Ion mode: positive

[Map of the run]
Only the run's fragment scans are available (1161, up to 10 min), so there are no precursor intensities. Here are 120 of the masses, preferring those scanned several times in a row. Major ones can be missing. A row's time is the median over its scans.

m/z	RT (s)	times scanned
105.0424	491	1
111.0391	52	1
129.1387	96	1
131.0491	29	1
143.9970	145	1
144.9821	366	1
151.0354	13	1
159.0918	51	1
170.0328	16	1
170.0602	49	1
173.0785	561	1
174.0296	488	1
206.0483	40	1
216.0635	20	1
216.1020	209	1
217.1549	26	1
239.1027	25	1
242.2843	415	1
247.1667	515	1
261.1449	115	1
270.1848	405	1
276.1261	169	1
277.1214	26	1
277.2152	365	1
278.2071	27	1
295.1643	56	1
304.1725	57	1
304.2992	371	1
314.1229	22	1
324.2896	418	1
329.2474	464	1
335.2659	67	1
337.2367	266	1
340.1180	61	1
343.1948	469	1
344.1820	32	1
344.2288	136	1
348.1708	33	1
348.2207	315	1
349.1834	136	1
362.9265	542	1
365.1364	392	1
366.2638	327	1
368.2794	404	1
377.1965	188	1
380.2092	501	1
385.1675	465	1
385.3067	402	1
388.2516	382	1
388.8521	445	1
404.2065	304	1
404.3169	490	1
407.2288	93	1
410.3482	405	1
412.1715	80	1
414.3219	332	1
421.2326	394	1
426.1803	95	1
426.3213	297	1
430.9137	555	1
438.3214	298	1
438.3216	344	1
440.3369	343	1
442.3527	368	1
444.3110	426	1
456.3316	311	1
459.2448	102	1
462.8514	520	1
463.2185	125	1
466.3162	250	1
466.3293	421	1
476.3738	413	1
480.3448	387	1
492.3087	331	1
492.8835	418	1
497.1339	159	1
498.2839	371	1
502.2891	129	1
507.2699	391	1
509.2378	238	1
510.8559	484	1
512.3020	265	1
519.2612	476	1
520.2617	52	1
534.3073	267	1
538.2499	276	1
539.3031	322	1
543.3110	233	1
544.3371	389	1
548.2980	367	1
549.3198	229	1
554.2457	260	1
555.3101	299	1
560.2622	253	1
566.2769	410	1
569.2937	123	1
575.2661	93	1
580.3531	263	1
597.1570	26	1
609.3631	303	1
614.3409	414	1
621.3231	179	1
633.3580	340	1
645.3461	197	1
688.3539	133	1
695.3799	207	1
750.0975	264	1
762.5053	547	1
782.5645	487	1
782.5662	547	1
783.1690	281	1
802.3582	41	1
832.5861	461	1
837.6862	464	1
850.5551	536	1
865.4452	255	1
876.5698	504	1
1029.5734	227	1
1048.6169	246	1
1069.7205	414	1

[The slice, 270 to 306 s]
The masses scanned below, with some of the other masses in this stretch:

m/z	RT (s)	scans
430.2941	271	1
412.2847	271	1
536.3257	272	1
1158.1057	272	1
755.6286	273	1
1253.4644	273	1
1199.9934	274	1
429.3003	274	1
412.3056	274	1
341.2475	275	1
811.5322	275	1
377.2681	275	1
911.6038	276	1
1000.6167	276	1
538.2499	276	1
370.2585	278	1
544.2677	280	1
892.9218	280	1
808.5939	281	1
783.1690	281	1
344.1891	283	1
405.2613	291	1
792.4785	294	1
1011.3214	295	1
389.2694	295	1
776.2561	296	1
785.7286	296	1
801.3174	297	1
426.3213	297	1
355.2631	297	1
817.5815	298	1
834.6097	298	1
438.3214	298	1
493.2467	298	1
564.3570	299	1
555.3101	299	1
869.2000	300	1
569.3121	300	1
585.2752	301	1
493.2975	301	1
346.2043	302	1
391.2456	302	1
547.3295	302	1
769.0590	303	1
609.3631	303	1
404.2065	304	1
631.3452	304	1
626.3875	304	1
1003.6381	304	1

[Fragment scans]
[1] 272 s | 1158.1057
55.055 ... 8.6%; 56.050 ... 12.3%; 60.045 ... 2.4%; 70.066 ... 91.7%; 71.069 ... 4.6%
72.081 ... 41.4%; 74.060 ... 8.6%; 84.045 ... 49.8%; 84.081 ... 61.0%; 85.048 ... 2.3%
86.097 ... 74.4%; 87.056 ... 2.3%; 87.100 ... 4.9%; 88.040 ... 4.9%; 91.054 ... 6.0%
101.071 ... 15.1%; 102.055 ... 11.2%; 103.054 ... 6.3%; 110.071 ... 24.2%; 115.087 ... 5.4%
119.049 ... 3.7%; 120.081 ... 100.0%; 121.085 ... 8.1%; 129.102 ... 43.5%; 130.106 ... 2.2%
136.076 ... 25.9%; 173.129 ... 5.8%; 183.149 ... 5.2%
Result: Low-mass fragments fit 120.081 C8H10N+, 86.097 C5H12N+, 84.081 C5H10N+, 84.045 C4H6NO+, 70.066 C4H8N+.

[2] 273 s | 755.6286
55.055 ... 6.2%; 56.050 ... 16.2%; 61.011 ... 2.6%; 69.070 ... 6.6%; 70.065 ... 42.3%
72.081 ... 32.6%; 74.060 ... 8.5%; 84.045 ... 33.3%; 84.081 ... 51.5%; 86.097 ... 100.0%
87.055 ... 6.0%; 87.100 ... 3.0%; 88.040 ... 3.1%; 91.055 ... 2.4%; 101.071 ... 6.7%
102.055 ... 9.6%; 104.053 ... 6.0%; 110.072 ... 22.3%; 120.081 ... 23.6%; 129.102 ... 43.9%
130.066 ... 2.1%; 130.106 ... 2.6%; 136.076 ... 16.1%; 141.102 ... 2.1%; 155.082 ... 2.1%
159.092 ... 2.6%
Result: Ranked ion formulas (unconfirmed): C47H83N2O5+ 0.18. Low-mass fragments fit 129.102 C6H13N2O+, 86.097 C5H12N+, 84.081 C5H10N+, 84.045 C4H6NO+, 70.065 C4H8N+.

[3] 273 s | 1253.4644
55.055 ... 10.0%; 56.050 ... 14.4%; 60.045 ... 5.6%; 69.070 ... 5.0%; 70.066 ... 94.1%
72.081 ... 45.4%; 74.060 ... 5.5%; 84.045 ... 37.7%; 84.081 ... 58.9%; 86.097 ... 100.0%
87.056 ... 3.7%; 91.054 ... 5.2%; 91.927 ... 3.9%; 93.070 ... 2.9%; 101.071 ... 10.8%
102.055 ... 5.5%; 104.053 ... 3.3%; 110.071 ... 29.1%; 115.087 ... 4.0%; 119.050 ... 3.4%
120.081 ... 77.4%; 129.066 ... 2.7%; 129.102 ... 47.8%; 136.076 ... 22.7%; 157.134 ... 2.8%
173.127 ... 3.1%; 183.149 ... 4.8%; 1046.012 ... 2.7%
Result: Low-mass fragments fit 129.102 C6H13N2O+, 120.081 C8H10N+, 86.097 C5H12N+, 84.081 C5H10N+, 70.066 C4H8N+.

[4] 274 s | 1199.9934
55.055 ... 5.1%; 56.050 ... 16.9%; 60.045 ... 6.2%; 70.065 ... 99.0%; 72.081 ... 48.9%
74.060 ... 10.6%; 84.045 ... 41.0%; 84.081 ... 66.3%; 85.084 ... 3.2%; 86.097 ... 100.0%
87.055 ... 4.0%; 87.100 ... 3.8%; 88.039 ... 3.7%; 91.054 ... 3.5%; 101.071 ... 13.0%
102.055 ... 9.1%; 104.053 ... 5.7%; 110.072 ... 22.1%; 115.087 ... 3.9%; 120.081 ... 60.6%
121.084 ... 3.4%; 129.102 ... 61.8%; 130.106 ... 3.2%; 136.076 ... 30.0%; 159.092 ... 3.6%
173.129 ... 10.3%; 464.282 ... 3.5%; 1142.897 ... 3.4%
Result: Low-mass fragments fit 129.102 C6H13N2O+, 120.081 C8H10N+, 86.097 C5H12N+, 84.081 C5H10N+, 70.065 C4H8N+.

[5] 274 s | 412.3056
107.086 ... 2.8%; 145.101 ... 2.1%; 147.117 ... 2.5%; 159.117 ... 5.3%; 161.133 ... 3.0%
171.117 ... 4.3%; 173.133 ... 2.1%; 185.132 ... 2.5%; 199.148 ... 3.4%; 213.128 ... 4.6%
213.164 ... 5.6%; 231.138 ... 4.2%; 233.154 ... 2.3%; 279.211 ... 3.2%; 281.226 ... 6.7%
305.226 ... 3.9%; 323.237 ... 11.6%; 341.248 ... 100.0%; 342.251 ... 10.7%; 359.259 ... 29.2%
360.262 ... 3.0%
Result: [M+NH4]+ of C23H38O5; best candidate, uncertain: Norcholic acid, CC(CC(=O)O)C1CCC2C3C(O)CC4CC(O)CCC4(C)C3CC(O)C12C. Estimated probability 0.53. Likely class: Steroids and steroid derivatives.
Ranked candidates for C23H38O5 [M+NH4]+:
- Norcholic acid, CC(CC(=O)O)C1CCC2C3C(O)CC4CC(O)CCC4(C)C3CC(O)C12C, p=53%
- CC(CCC(=O)O)C1CCC2C1C(O)CC1C2C(O)CC2CC(O)CCC21C, p=8%
- CC(CCC(=O)O)C1CCC2C3C(O)CC4CC(O)CCC4C3CC(O)C12C, p=5%
- Noravicholic acid, CC(CC(=O)O)C1C(O)CC2C3C(O)CC4CC(O)CCC4(C)C3CCC21C, p=4%
- CC(CCC(=O)O)C1C(O)CC2C1CCC1C2C(O)CC2CC(O)CCC21C, p=4%
- none of these, p=26%

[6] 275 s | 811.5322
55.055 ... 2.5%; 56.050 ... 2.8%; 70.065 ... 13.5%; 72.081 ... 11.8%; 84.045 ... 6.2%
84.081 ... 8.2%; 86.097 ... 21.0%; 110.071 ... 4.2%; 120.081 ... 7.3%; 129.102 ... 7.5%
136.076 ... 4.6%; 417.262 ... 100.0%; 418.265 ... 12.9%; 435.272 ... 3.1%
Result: Elutes with scan 5, and the two masses fit one molecule, C23H38O5, as [M+NH4]+ there and [2M+Na]+ here. Going by this scan only: Low-mass fragments fit 129.102 C6H13N2O+, 86.097 C5H12N+, 84.081 C5H10N+, 72.081 C4H10N+, 70.065 C4H8N+.

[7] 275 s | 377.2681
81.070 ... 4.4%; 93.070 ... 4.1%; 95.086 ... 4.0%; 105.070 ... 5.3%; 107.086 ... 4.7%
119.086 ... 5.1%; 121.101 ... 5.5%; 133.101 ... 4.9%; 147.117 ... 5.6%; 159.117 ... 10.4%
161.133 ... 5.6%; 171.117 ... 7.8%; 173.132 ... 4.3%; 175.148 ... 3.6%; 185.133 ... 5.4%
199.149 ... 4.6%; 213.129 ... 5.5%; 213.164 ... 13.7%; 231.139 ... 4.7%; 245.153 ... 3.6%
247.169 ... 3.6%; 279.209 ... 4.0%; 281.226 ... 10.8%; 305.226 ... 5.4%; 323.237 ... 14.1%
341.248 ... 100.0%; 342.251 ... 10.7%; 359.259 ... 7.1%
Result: Level 2: C23H38O5 | [M+H-H2O]+ | C1C(O)CCC2(C)C1CC(O)C1C2CC(O)C2(C)C(C(C)CC(=O)O)CCC12

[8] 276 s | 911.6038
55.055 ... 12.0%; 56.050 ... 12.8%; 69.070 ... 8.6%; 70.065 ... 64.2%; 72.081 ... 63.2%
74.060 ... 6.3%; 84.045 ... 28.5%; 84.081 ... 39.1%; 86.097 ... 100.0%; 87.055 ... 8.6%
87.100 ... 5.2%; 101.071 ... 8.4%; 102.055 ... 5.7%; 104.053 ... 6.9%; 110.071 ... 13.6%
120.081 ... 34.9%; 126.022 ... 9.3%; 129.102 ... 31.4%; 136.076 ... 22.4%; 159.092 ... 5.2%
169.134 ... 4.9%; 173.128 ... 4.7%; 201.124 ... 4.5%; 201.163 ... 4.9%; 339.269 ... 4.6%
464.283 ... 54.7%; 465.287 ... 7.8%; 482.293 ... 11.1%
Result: Low-mass fragments fit 120.081 C8H10N+, 86.097 C5H12N+, 84.081 C5H10N+, 72.081 C4H10N+, 70.065 C4H8N+.

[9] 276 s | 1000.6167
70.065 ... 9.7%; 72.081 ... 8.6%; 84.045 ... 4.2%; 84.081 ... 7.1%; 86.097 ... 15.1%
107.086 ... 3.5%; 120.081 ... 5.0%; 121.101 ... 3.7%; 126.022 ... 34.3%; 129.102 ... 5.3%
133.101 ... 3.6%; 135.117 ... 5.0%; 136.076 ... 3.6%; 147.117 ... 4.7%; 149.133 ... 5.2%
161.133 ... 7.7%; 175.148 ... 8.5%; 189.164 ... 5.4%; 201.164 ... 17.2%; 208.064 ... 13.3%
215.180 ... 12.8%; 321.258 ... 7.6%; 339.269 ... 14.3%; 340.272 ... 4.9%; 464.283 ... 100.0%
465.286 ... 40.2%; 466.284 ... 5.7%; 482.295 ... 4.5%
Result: Low-mass fragments fit 161.133 C12H17+, 86.097 C5H12N+, 84.081 C5H10N+, 72.081 C4H10N+, 70.065 C4H8N+.

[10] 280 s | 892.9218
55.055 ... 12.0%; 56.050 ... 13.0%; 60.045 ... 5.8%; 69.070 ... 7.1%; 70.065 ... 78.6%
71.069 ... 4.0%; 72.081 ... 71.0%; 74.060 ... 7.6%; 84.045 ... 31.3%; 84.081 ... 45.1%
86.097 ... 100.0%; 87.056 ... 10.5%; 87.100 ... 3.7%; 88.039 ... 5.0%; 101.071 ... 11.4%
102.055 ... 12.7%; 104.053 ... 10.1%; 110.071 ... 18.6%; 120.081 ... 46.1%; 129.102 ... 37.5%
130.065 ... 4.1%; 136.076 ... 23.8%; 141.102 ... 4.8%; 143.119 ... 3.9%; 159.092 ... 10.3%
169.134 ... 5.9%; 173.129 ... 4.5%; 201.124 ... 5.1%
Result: Low-mass fragments fit 120.081 C8H10N+, 86.097 C5H12N+, 84.081 C5H10N+, 72.081 C4H10N+, 70.065 C4H8N+.

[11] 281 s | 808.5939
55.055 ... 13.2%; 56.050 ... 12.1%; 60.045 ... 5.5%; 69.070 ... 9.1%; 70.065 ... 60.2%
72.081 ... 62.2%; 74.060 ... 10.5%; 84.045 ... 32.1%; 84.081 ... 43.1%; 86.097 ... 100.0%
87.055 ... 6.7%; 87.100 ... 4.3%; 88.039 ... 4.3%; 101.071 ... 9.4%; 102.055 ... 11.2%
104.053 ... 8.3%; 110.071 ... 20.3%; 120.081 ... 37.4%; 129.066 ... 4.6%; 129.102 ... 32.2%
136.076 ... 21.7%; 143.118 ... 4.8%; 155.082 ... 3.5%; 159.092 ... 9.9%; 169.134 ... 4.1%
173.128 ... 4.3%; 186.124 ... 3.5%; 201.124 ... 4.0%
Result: Low-mass fragments fit 120.081 C8H10N+, 86.097 C5H12N+, 84.081 C5H10N+, 72.081 C4H10N+, 70.065 C4H8N+.

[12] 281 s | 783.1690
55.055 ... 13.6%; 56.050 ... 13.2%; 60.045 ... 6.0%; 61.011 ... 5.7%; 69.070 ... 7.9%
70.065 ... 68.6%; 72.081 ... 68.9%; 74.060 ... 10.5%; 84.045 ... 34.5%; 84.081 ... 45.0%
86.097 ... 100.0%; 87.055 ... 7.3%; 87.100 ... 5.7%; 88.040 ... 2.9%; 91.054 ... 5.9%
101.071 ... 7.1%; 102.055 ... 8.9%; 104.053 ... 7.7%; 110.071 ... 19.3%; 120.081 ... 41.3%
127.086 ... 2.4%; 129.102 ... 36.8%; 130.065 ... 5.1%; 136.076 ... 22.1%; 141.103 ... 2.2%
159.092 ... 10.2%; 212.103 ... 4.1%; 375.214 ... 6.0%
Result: Low-mass fragments fit 120.081 C8H10N+, 86.097 C5H12N+, 84.081 C5H10N+, 72.081 C4H10N+, 70.065 C4H8N+.

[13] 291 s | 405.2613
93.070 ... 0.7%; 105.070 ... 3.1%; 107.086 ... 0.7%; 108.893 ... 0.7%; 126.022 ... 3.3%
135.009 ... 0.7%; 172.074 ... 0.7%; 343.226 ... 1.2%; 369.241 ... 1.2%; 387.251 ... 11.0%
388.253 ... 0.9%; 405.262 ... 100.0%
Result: Ion C22H38NaO5+, likely [M+Na]+ of C22H38O5; structure open. Estimated probability 0.91.
Ranked candidates for C22H38O5 [M+Na]+:
- CCCCCCC=CC1C(CC=CCCC(O)(O)C(=O)O)CCC1COC, p=7%
- 15(R)-15-methyl Prostaglandin F2-alpha methyl ester, CCCCCC(C)(O)C=CC1C(O)CC(O)C1CC=CCCCC(=O)OC, p=4%
- CCCC(C)(C)CCC=CC1CCC(=O)C1CCCCCC(O)(O)C(=O)O, p=4%
- 16,16-dimethyl Prostaglandin E1, CCCCC(C)(C)C(O)C=CC1C(O)CC(=O)C1CCCCCCC(=O)O, p=3%
- none of these, p=82%

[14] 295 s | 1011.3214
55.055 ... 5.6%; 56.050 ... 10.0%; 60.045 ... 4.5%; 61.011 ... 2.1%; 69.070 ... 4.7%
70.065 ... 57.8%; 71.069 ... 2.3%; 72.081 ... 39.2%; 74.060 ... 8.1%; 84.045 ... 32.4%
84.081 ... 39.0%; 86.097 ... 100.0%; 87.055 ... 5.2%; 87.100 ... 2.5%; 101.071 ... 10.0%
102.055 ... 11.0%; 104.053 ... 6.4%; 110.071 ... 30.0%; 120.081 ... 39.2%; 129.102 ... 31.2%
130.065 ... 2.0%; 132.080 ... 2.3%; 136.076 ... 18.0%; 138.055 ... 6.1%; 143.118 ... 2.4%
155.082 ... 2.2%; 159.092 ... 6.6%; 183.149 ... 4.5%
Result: Low-mass fragments fit 120.081 C8H10N+, 86.097 C5H12N+, 84.081 C5H10N+, 72.081 C4H10N+, 70.065 C4H8N+.

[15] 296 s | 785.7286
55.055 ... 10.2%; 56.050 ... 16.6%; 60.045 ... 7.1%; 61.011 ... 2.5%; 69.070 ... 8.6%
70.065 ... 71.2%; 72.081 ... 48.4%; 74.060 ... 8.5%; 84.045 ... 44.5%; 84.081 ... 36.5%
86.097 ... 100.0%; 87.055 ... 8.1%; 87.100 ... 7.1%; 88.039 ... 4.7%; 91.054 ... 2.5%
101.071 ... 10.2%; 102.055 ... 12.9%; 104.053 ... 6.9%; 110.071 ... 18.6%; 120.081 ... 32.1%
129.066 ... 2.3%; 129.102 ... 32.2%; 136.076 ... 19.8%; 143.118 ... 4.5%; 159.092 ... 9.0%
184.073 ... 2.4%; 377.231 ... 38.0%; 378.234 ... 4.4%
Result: Low-mass fragments fit 86.097 C5H12N+, 84.081 C5H10N+, 84.045 C4H6NO+, 72.081 C4H10N+, 70.065 C4H8N+.

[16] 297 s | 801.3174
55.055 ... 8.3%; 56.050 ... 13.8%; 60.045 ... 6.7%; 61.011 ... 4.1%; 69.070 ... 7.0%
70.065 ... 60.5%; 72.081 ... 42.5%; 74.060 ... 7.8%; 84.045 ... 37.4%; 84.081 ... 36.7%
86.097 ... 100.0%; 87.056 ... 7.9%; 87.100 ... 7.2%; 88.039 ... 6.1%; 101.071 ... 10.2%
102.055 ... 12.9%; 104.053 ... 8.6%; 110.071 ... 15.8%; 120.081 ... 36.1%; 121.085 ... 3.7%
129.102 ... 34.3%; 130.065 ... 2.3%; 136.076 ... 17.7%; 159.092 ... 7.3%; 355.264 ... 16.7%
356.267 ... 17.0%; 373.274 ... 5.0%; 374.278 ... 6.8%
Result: Low-mass fragments fit 86.097 C5H12N+, 84.081 C5H10N+, 84.045 C4H6NO+, 72.081 C4H10N+, 70.065 C4H8N+.

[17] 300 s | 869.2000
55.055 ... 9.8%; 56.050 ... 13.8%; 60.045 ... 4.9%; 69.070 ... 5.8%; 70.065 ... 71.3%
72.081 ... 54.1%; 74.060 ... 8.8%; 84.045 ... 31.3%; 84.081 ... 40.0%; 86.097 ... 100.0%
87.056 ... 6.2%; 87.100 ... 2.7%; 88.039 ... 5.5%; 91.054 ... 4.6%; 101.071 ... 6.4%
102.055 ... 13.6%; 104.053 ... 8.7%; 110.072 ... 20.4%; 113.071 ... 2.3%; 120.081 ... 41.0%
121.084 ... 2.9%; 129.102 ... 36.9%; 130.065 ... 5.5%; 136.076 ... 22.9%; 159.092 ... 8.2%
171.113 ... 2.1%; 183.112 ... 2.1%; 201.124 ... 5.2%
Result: Low-mass fragments fit 120.081 C8H10N+, 86.097 C5H12N+, 84.081 C5H10N+, 72.081 C4H10N+, 70.065 C4H8N+.

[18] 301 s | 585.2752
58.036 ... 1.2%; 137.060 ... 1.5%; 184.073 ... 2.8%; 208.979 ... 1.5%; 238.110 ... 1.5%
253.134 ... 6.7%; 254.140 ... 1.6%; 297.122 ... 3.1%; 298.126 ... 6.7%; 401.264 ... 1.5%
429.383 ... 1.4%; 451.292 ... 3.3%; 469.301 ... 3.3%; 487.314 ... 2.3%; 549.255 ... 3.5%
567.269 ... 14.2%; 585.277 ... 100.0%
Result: Neutral losses: 2 H2O to 549.255. Low-mass fragments fit 137.060 C8H9O2+.

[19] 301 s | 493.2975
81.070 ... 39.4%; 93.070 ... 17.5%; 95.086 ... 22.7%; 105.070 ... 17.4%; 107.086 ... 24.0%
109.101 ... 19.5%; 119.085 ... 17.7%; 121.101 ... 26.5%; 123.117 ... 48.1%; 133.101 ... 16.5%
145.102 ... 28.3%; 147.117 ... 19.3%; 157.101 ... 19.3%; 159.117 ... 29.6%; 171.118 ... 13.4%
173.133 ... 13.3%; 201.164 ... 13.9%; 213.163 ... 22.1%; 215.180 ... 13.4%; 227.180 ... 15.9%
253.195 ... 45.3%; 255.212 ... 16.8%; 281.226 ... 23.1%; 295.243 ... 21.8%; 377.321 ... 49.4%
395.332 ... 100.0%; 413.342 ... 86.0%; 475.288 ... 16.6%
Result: Assigned product ions: 413.342 C28H45O2+, 395.332 C28H43O+, 123.117 C9H15+. Tentative composition C28H45O5S+. Estimated probability 0.54.

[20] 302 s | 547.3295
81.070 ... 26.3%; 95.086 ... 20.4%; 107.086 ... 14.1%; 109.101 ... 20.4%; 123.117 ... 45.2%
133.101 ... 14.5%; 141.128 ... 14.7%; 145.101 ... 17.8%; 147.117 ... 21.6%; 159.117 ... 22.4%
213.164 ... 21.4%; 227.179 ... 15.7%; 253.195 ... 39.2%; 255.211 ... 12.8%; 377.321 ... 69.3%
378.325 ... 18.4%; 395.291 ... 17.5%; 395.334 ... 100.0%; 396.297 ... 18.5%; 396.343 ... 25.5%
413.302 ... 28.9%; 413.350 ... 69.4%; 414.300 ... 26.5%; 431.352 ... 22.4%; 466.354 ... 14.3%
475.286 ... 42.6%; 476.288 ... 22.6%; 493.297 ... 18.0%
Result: Tentative composition C28H51O8S+. Estimated probability 0.79.

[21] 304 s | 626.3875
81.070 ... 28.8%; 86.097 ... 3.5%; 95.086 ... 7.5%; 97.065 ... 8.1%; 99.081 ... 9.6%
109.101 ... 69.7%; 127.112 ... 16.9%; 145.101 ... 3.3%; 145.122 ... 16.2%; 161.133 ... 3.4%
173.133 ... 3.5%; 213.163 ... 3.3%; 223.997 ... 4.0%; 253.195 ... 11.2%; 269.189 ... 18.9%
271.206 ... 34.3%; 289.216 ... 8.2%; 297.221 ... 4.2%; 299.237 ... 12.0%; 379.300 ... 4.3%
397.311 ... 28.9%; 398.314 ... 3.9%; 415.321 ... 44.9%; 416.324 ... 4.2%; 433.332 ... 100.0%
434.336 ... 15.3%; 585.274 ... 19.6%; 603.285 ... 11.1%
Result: Ion C33H56NO10+, likely [M+NH4]+ of C33H52O10; structure open. Estimated probability 0.97.

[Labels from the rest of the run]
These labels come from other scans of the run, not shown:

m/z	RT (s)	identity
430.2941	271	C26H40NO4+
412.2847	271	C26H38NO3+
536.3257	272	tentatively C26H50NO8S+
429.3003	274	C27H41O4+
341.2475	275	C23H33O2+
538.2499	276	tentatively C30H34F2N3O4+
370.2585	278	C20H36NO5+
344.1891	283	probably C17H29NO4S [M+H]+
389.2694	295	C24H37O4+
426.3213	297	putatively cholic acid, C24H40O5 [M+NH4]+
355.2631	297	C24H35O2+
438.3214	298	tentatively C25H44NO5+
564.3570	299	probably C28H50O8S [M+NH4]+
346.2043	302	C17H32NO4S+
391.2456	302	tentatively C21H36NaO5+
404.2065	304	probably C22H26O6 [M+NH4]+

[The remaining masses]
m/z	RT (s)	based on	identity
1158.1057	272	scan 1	unknown
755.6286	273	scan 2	unknown
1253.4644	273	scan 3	unknown
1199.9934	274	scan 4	unknown
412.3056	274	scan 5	tentatively Norcholic acid, C23H38O5 [M+NH4]+
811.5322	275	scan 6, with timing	probably [2M+Na]+ of the molecule that gives 377.2681 (C23H38O5)
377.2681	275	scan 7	putatively CC(CC(=O)O)C1CCC2C3C(O)CC4CC(O)CCC4(C)C3CC(O)C12C, C23H38O5 [M+H-H2O]+
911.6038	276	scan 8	unknown
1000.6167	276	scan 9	unknown
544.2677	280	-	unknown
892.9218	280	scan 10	unknown
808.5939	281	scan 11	unknown
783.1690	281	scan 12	unknown
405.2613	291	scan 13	probably C22H38O5 [M+Na]+
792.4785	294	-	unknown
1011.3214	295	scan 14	unknown
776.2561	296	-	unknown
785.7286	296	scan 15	unknown
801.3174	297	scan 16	unknown
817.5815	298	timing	probably [2M+H]+ of the molecule that gives 426.3213 (putatively cholic acid)
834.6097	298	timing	probably [2M+NH4]+ of the molecule that gives 426.3213 (putatively cholic acid)
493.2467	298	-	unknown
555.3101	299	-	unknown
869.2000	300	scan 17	unknown
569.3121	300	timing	probably [M+Na]+ of the molecule that gives 564.3570 (C28H50O8S)
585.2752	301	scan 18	unknown
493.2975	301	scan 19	tentatively C28H45O5S+
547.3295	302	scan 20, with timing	probably [M+H]+ of the molecule that gives 564.3570 (C28H50O8S)
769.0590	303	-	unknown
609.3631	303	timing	probably [M+H]+ of the molecule that gives 626.3875 (C33H52O10)
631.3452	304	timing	probably [M+Na]+ of the molecule that gives 626.3875 (C33H52O10)
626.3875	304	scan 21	probably C33H52O10 [M+NH4]+
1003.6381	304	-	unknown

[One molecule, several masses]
- At 275 s, 2 masses probably come from one molecule, putatively CC(CC(=O)O)C1CCC2C3C(O)CC4CC(O)CCC4(C)C3CC(O)C12C (C23H38O5): 377.2681 [M+H-H2O]+ and 811.5322 [2M+Na]+.
- At 297 s, 3 masses probably come from one molecule, putatively cholic acid (C24H40O5): 426.3213 [M+NH4]+, 817.5815 [2M+H]+ and 834.6097 [2M+NH4]+.
- At 299 s, 3 masses probably come from one molecule, C28H50O8S: 564.3570 [M+NH4]+, 547.3295 [M+H]+ and 569.3121 [M+Na]+.
- At 304 s, 3 masses probably come from one molecule, C33H52O10: 626.3875 [M+NH4]+, 609.3631 [M+H]+ and 631.3452 [M+Na]+.